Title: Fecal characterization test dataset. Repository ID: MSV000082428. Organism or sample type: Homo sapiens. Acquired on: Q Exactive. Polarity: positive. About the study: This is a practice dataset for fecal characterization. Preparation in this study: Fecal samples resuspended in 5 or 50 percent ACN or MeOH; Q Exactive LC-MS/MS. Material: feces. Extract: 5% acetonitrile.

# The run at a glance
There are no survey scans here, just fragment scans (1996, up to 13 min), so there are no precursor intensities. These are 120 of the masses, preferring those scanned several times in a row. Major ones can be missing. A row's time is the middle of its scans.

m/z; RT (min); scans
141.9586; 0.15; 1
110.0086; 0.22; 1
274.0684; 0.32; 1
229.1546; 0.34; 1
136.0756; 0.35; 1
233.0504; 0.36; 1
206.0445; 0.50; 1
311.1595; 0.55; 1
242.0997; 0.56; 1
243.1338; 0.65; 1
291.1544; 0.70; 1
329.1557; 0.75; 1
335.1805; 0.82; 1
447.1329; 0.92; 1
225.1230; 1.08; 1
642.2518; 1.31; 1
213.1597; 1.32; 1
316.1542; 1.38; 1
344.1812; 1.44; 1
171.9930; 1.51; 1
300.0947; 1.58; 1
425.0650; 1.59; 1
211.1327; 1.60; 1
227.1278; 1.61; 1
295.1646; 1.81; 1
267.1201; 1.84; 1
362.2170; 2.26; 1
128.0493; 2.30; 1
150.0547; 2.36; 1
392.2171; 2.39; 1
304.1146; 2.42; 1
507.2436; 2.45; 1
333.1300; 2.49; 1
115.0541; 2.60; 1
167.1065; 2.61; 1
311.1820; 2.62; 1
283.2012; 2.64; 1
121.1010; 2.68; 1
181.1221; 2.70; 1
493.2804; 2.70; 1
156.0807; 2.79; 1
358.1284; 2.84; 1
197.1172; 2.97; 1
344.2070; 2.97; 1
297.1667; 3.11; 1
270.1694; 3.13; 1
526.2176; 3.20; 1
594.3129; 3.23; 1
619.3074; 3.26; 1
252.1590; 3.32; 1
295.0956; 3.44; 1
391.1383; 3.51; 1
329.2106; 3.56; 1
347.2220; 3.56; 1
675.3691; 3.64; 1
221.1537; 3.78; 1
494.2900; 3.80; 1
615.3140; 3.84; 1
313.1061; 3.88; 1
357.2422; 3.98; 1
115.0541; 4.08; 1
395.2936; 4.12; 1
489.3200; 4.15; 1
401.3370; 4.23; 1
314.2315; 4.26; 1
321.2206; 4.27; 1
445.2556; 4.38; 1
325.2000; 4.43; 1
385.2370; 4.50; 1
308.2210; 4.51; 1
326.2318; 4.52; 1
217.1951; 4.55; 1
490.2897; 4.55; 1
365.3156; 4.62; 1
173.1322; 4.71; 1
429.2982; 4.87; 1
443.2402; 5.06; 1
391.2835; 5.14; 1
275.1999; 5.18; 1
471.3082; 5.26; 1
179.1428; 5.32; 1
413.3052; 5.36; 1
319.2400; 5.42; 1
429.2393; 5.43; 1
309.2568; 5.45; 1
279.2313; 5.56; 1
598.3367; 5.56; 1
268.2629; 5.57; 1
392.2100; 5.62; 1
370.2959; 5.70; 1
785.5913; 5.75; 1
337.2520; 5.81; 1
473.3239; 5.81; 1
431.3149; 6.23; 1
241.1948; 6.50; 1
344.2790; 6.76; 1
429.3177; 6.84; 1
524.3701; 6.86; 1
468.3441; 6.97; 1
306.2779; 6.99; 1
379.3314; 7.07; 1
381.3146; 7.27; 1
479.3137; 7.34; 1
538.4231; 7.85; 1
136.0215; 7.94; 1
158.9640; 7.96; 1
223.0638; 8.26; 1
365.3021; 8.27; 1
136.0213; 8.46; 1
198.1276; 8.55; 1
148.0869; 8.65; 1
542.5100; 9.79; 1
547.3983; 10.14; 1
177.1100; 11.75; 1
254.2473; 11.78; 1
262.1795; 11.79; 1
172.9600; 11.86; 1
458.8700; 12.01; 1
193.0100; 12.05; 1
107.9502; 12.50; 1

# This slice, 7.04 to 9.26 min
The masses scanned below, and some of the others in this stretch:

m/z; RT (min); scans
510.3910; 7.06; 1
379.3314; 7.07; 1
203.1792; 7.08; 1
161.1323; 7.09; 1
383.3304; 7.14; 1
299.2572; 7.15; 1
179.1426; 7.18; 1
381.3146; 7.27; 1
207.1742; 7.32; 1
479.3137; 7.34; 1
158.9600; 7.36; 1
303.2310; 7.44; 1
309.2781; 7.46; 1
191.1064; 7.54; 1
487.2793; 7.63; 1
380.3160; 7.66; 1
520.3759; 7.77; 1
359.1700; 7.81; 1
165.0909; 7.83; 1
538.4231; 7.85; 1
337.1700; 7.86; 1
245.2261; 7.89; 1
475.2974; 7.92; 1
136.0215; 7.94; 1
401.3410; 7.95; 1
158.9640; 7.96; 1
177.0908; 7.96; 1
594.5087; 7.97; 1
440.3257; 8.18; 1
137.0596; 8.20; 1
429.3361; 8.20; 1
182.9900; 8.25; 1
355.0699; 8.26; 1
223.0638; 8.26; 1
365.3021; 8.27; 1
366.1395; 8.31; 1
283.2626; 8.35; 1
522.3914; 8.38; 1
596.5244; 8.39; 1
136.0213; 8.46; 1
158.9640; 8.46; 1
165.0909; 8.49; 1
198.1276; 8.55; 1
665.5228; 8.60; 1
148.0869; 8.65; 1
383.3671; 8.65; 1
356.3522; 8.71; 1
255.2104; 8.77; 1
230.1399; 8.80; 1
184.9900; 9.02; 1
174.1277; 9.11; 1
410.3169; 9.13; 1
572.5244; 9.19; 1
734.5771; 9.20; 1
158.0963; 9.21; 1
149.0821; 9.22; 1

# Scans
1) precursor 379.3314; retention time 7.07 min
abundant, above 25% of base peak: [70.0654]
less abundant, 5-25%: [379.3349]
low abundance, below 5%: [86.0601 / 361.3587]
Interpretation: The ion is C23H43N2O2+. Another ion of the same compound would help confirm this. Estimated probability 0.92.
Peaks: 70.0654 C4H8N+; 86.0601 C4H8NO+; 379.3349 C23H43N2O2+ (precursor)

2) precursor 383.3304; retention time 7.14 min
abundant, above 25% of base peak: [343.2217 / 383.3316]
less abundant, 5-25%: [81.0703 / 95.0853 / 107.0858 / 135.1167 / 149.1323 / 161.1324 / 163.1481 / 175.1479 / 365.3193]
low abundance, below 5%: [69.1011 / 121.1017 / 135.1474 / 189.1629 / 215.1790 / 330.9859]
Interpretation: Best ion formula, uncertain: C27H43O+. Much of the strong signal is not assigned to this ion.

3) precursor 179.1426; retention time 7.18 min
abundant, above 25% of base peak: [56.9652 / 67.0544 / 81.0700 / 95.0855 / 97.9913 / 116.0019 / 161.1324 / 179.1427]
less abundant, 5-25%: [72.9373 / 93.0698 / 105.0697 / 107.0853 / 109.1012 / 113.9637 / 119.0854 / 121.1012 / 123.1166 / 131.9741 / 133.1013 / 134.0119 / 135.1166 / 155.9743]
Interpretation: Ion C12H19O+, likely [M+H]+ of C12H18O; structure open.

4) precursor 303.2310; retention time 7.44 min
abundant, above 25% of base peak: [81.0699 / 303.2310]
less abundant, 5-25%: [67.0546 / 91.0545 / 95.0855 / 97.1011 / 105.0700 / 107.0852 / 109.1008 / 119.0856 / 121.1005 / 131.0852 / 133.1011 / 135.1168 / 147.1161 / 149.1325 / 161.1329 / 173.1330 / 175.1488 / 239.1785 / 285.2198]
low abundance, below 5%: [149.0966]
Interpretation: The ion is C20H31O2+. Estimated probability 1.00.
Peaks: 67.0546 C5H7+; 81.0699 C6H9+; 91.0545 C7H7+; 95.0855 C7H11+; 97.1011 C7H13+; 105.0700 C8H9+ (C12H22O2 lost); 107.0852 C8H11+ (C12H20O2 lost); 109.1008 C8H13+ (C12H18O2 lost); 119.0856 C9H11+ (C11H20O2 lost); 121.1005 C9H13+ (C11H18O2 lost); 131.0852 C10H11+ (C10H20O2 lost); 133.1011 C10H13+ (C10H18O2 lost); 135.1168 C10H15+ (C10H16O2 lost); 147.1161 C11H15+ (C9H16O2 lost); 149.0966 C10H13O+ (C10H18O lost); 149.1325 C11H17+ (C9H14O2 lost); 161.1329 C12H17+ (C8H14O2 lost); 173.1330 C13H17+ (C7H14O2 lost); 175.1488 C13H19+ (C7H12O2 lost); 239.1785 C18H23+; 303.2310 C20H31O2+ (precursor)

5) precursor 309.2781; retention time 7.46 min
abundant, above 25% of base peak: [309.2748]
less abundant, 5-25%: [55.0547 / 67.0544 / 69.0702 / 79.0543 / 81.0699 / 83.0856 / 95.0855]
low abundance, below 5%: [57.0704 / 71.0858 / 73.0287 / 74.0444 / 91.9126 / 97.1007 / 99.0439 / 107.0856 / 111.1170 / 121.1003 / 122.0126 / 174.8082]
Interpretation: Tentative formulas, best first: C20H37O2+, score 0.90. Under C20H37O2+: fragment formulas: 121.1003 C9H13+, 111.1170 C8H15+, 107.0856 C8H11+, 99.0439 C5H7O2+, 97.1007 C7H13+, 95.0855 C7H11+, 83.0856 C6H11+, 81.0699 C6H9+, 79.0543 C6H7+, 73.0287 C3H5O2+, 71.0858 C5H11+, 69.0702 C5H9+, 67.0544 C5H7+, 57.0704 C4H9+, 55.0547 C4H7+. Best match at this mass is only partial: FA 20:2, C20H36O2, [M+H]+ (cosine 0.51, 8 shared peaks).

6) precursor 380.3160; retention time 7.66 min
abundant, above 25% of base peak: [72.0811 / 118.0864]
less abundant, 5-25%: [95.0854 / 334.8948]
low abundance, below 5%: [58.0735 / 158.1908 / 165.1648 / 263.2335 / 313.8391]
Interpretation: Ion C23H42NO3+, likely [M+H]+ of C23H41NO3; structure open. Estimated probability 0.94.
Peaks: 72.0811 C4H10N+; 95.0854 C7H11+; 118.0864 C5H12NO2+; 158.1908 C10H24N+

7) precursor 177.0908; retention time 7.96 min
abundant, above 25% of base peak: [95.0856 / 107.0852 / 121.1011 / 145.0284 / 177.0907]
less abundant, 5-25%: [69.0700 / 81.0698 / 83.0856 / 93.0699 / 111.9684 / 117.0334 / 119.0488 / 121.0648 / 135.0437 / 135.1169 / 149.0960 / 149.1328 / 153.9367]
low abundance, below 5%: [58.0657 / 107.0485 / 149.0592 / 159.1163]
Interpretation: The ion is C11H13O2+. Estimated probability 0.99.
Peaks: 69.0700 C5H9+ (C6H4O2 lost); 81.0698 C6H9+ (C5H4O2 lost); 93.0699 C7H9+ (C4H4O2 lost); 95.0856 C7H11+ (C4H2O2 lost); 107.0485 C7H7O+ (C4H6O lost); 107.0852 C8H11+ (C3H2O2 lost); 117.0334 C8H5O+ (C3H8O lost); 119.0488 C8H7O+ (C3H6O lost); 121.0648 C8H9O+ (C3H4O lost); 121.1011 C9H13+ (C2O2 lost); 135.0437 C8H7O2+ (C3H6 lost); 149.0592 C9H9O2+ (C2H4 lost); 149.0960 C10H13O+ (CO lost); 177.0907 C11H13O2+ (precursor)

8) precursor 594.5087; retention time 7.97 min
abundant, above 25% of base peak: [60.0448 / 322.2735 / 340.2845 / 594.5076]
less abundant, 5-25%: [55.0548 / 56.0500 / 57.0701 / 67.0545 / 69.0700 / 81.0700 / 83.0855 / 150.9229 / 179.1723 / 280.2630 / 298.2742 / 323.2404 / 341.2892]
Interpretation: Level 4: C36H68NO5+.
Peaks: 55.0548 C4H7+; 57.0701 C4H9+; 67.0545 C5H7+; 69.0700 C5H9+; 81.0700 C6H9+; 83.0855 C6H11+; 280.2630 C18H34NO+; 298.2742 C18H36NO2+; 322.2735 C20H36NO2+; 340.2845 C20H38NO3+; 594.5076 C36H68NO5+ (precursor)

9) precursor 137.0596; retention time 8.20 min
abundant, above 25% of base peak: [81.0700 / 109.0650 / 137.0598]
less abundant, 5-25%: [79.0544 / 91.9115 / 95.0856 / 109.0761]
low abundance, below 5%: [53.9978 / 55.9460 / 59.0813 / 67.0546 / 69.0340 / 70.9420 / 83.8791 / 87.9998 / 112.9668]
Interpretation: Best ion formula, uncertain: C8H9O2+. Possibly formed in the source. Estimated probability 0.88.
Peaks: 67.0546 C5H7+ (C3H2O2 lost); 69.0340 C4H5O+ (C4H4O lost); 79.0544 C6H7+ (C2H2O2 lost); 81.0700 C6H9+ (C2O2 lost); 109.0650 C7H9O+ (CO lost); 137.0598 C8H9O2+ (precursor)

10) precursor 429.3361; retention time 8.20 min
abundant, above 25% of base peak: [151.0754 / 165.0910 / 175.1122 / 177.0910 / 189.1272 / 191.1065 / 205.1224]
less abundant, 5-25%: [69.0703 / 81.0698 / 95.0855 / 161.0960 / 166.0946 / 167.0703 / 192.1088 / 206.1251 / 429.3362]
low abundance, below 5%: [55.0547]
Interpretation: The ion is C28H45O3+. Estimated probability 1.00.
Peaks: 55.0547 C4H7+; 69.0703 C5H9+; 81.0698 C6H9+; 95.0855 C7H11+; 151.0754 C9H11O2+; 161.0960 C11H13O+; 165.0910 C10H13O2+; 167.0703 C9H11O3+; 175.1122 C12H15O+; 177.0910 C11H13O2+; 189.1272 C13H17O+; 191.1065 C12H15O2+; 205.1224 C13H17O2+; 429.3362 C28H45O3+ (precursor)

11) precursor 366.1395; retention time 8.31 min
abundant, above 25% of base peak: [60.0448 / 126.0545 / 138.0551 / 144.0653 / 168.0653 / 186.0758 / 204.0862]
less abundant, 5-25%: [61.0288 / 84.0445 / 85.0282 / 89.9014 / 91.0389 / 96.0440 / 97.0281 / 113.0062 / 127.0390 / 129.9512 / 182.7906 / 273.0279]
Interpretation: The ion is C14H24NO10+. Estimated probability 1.00.
Peaks: 60.0448 C2H6NO+; 61.0288 C2H5O2+; 84.0445 C4H6NO+; 85.0282 C4H5O2+; 91.0389 C3H7O3+; 96.0440 C5H6NO+; 97.0281 C5H5O2+; 126.0545 C6H8NO2+; 127.0390 C6H7O3+; 138.0551 C7H8NO2+; 144.0653 C6H10NO3+; 168.0653 C8H10NO3+ (C6H14O7 lost); 186.0758 C8H12NO4+ (C6H12O6 lost); 204.0862 C8H14NO5+ (C6H10O5 lost)

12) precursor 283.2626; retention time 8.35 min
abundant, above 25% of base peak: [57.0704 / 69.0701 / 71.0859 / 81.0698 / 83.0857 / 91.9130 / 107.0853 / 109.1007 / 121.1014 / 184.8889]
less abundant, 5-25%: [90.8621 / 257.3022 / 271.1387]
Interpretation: The ion is C18H35O2+. Estimated probability 0.98.
Peaks: 57.0704 C4H9+; 69.0701 C5H9+; 71.0859 C5H11+; 81.0698 C6H9+; 83.0857 C6H11+; 107.0853 C8H11+; 109.1007 C8H13+ (C10H22O2 lost); 121.1014 C9H13+

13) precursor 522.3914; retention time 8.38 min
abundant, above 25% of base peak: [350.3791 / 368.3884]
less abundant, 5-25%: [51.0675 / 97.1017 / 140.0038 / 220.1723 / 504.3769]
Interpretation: A weak lead: LPE O-22:1, C27H56NO6P, [M+H]+. Estimated probability 0.88.
Peaks: 97.1017 C7H13+; 350.3791 C24H48N+ (C3H9O6P lost); 368.3884 C24H50NO+ (C3H7O5P lost)

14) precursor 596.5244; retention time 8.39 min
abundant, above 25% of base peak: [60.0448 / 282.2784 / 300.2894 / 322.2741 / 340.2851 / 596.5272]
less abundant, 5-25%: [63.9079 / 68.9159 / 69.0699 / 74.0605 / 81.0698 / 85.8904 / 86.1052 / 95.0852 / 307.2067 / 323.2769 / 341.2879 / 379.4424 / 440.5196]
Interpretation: The ion is C36H70NO5+. Estimated probability 0.91.
Peaks: 60.0448 C2H6NO+; 69.0699 C5H9+; 74.0605 C3H8NO+; 81.0698 C6H9+; 95.0852 C7H11+; 282.2784 C18H36NO+; 300.2894 C18H38NO2+; 322.2741 C20H36NO2+; 340.2851 C20H38NO3+; 596.5272 C36H70NO5+ (precursor)

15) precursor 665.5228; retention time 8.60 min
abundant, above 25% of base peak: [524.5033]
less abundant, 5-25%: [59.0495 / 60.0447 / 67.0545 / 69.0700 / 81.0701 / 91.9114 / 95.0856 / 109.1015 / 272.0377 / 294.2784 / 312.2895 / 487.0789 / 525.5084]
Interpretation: Ion C35H74N2O7P+, likely [M+H]+ of C35H73N2O7P; structure open. Estimated probability 0.93.
Peaks: 59.0495 C3H7O+; 60.0447 C2H6NO+; 67.0545 C5H7+; 69.0700 C5H9+; 81.0701 C6H9+; 95.0856 C7H11+; 109.1015 C8H13+; 294.2784 C19H36NO+; 312.2895 C19H38NO2+; 524.5033 C33H66NO3+ (C2H8NO4P lost)

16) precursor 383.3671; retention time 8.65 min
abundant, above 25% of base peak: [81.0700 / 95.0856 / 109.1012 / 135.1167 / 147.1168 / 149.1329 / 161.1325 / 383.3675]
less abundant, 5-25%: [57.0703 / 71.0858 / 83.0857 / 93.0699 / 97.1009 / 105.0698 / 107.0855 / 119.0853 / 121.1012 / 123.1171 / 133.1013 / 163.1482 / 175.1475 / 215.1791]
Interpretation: The ion is C28H47+. Estimated probability 1.00.
Peaks: 57.0703 C4H9+; 71.0858 C5H11+; 81.0700 C6H9+; 83.0857 C6H11+; 93.0699 C7H9+; 95.0856 C7H11+; 97.1009 C7H13+; 105.0698 C8H9+; 107.0855 C8H11+; 109.1012 C8H13+; 119.0853 C9H11+; 121.1012 C9H13+; 123.1171 C9H15+; 133.1013 C10H13+; 135.1167 C10H15+; 147.1168 C11H15+; 149.1329 C11H17+; 161.1325 C12H17+; 163.1482 C12H19+; 175.1475 C13H19+; 215.1791 C16H23+ (C12H24 lost); 383.3675 C28H47+ (precursor)
Ranked candidates: Campesterol, CC(C)C(C)CCC(C)C1CCC2C3CC=C4CC(O)CCC4(C)C3CCC12C as [M+H-H2O]+ 0.26; 6alpha-hydroxycampestanol, CC(C)C(C)CCC(C)C1CCC2C3CC(O)C4CC(O)CCC4(C)C3CCC12C as [M+H-2H2O]+ 0.04; none of these 0.70

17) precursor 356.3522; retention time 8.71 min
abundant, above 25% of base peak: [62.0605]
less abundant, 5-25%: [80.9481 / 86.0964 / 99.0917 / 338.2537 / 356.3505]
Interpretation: [M+H]+ of NAE 20:0, C22H45NO2 (rule-based lipid annotation).
Peaks: 62.0605 C2H8NO+; 356.3505 C22H46NO2+ (precursor)

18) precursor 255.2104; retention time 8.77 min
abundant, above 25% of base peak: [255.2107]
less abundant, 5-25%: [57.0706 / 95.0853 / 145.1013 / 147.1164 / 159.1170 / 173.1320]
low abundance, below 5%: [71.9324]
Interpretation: Best ion formula, uncertain: C19H27+. This spectrum alone may not be enough to confirm it. Estimated probability 0.79.
Peaks: 57.0706 C4H9+ (C15H18 lost); 95.0853 C7H11+ (C12H16 lost); 145.1013 C11H13+ (C8H14 lost); 147.1164 C11H15+ (C8H12 lost); 159.1170 C12H15+ (C7H12 lost); 173.1320 C13H17+ (C6H10 lost); 255.2107 C19H27+ (precursor)

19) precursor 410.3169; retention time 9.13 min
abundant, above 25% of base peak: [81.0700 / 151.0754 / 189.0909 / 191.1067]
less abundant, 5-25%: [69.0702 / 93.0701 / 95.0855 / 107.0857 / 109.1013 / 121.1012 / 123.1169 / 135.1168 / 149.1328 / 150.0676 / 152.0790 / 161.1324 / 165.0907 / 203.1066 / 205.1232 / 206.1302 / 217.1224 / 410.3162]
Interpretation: The ion is best explained as C28H42O2+.
Peaks: 69.0702 C5H9+; 81.0700 C6H9+; 93.0701 C7H9+; 95.0855 C7H11+; 107.0857 C8H11+; 109.1013 C8H13+; 121.1012 C9H13+; 123.1169 C9H15+; 135.1168 C10H15+; 149.1328 C11H17+; 150.0676 C9H10O2+•; 151.0754 C9H11O2+; 161.1324 C12H17+; 165.0907 C10H13O2+; 189.0909 C12H13O2+; 191.1067 C12H15O2+; 203.1066 C13H15O2+; 205.1232 C13H17O2+; 217.1224 C14H17O2+ (C14H25 lost); 410.3162 C28H42O2+ (precursor)

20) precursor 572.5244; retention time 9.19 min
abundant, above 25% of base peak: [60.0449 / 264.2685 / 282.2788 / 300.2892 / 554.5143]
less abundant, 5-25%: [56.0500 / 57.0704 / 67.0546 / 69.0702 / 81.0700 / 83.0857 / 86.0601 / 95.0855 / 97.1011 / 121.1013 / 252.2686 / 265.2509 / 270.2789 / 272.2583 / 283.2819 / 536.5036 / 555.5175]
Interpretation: The ion is C34H70NO5+. Estimated probability 1.00.
Peaks: 56.0500 C3H6N+; 57.0704 C4H9+; 60.0449 C2H6NO+; 67.0546 C5H7+; 69.0702 C5H9+; 81.0700 C6H9+; 83.0857 C6H11+; 86.0601 C4H8NO+; 95.0855 C7H11+; 97.1011 C7H13+; 121.1013 C9H13+; 252.2686 C17H34N+; 264.2685 C18H34N+; 270.2789 C17H36NO+; 272.2583 C16H34NO2+; 282.2788 C18H36NO+; 300.2892 C18H38NO2+; 536.5036 C34H66NO3+ (2 H2O lost); 554.5143 C34H68NO4+ (H2O lost)

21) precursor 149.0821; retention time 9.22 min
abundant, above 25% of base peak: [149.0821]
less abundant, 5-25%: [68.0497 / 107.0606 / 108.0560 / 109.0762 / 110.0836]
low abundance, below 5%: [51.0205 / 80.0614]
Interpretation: The ion is C7H9N4+. Estimated probability 0.93.
Peaks: 68.0497 C4H6N+ (C3H3N3 lost); 107.0606 C6H7N2+ (CH2N2 lost); 108.0560 C5H6N3+ (C2H3N lost); 109.0762 C6H9N2+ (CN2 lost); 149.0821 C7H9N4+ (precursor)

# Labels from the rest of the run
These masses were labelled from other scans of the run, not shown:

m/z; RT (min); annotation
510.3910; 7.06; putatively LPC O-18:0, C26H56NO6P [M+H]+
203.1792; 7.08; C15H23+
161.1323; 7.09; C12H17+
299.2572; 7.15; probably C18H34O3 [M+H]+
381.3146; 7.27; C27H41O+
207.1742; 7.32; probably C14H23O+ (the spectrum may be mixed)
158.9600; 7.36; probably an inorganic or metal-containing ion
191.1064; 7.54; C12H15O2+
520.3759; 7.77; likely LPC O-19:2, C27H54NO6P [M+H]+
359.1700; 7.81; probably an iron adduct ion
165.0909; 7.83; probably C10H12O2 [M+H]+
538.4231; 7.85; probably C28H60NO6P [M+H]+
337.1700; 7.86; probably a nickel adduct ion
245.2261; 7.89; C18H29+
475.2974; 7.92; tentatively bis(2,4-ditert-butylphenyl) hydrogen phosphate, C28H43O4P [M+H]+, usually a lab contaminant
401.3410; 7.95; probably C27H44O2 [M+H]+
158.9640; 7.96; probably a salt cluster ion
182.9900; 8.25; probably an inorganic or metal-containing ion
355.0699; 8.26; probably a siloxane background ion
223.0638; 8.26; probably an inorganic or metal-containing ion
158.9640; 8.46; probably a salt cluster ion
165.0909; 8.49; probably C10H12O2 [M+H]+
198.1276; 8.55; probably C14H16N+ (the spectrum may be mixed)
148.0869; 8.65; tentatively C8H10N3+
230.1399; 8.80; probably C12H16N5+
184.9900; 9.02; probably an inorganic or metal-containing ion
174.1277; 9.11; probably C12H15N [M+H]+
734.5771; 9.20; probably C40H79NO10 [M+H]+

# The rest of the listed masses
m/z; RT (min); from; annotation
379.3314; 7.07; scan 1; probably C23H43N2O2+
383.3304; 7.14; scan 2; tentatively C27H43O+ (the spectrum may be mixed)
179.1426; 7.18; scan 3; probably C12H18O [M+H]+
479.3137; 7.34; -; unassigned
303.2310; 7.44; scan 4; C20H31O2+
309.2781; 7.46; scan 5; unassigned
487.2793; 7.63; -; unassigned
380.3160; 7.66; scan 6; probably C23H41NO3 [M+H]+
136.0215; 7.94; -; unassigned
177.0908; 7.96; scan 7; C11H13O2+
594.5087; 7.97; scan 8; C36H68NO5+
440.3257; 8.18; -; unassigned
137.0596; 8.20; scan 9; tentatively C8H9O2+
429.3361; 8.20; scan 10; C28H45O3+
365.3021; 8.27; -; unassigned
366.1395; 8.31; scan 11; C14H24NO10+
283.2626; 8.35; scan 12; C18H35O2+
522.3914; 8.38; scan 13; tentatively LPE O-22:1, C27H56NO6P [M+H]+
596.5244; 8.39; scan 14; C36H70NO5+
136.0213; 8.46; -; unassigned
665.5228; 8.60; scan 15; probably C35H73N2O7P [M+H]+
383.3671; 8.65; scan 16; C28H47+
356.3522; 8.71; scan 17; NAE 20:0, C22H45NO2 [M+H]+
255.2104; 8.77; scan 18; tentatively C19H27+
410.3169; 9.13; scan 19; C28H42O2+
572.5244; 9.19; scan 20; C34H70NO5+
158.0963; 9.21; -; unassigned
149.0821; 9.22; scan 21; C7H9N4+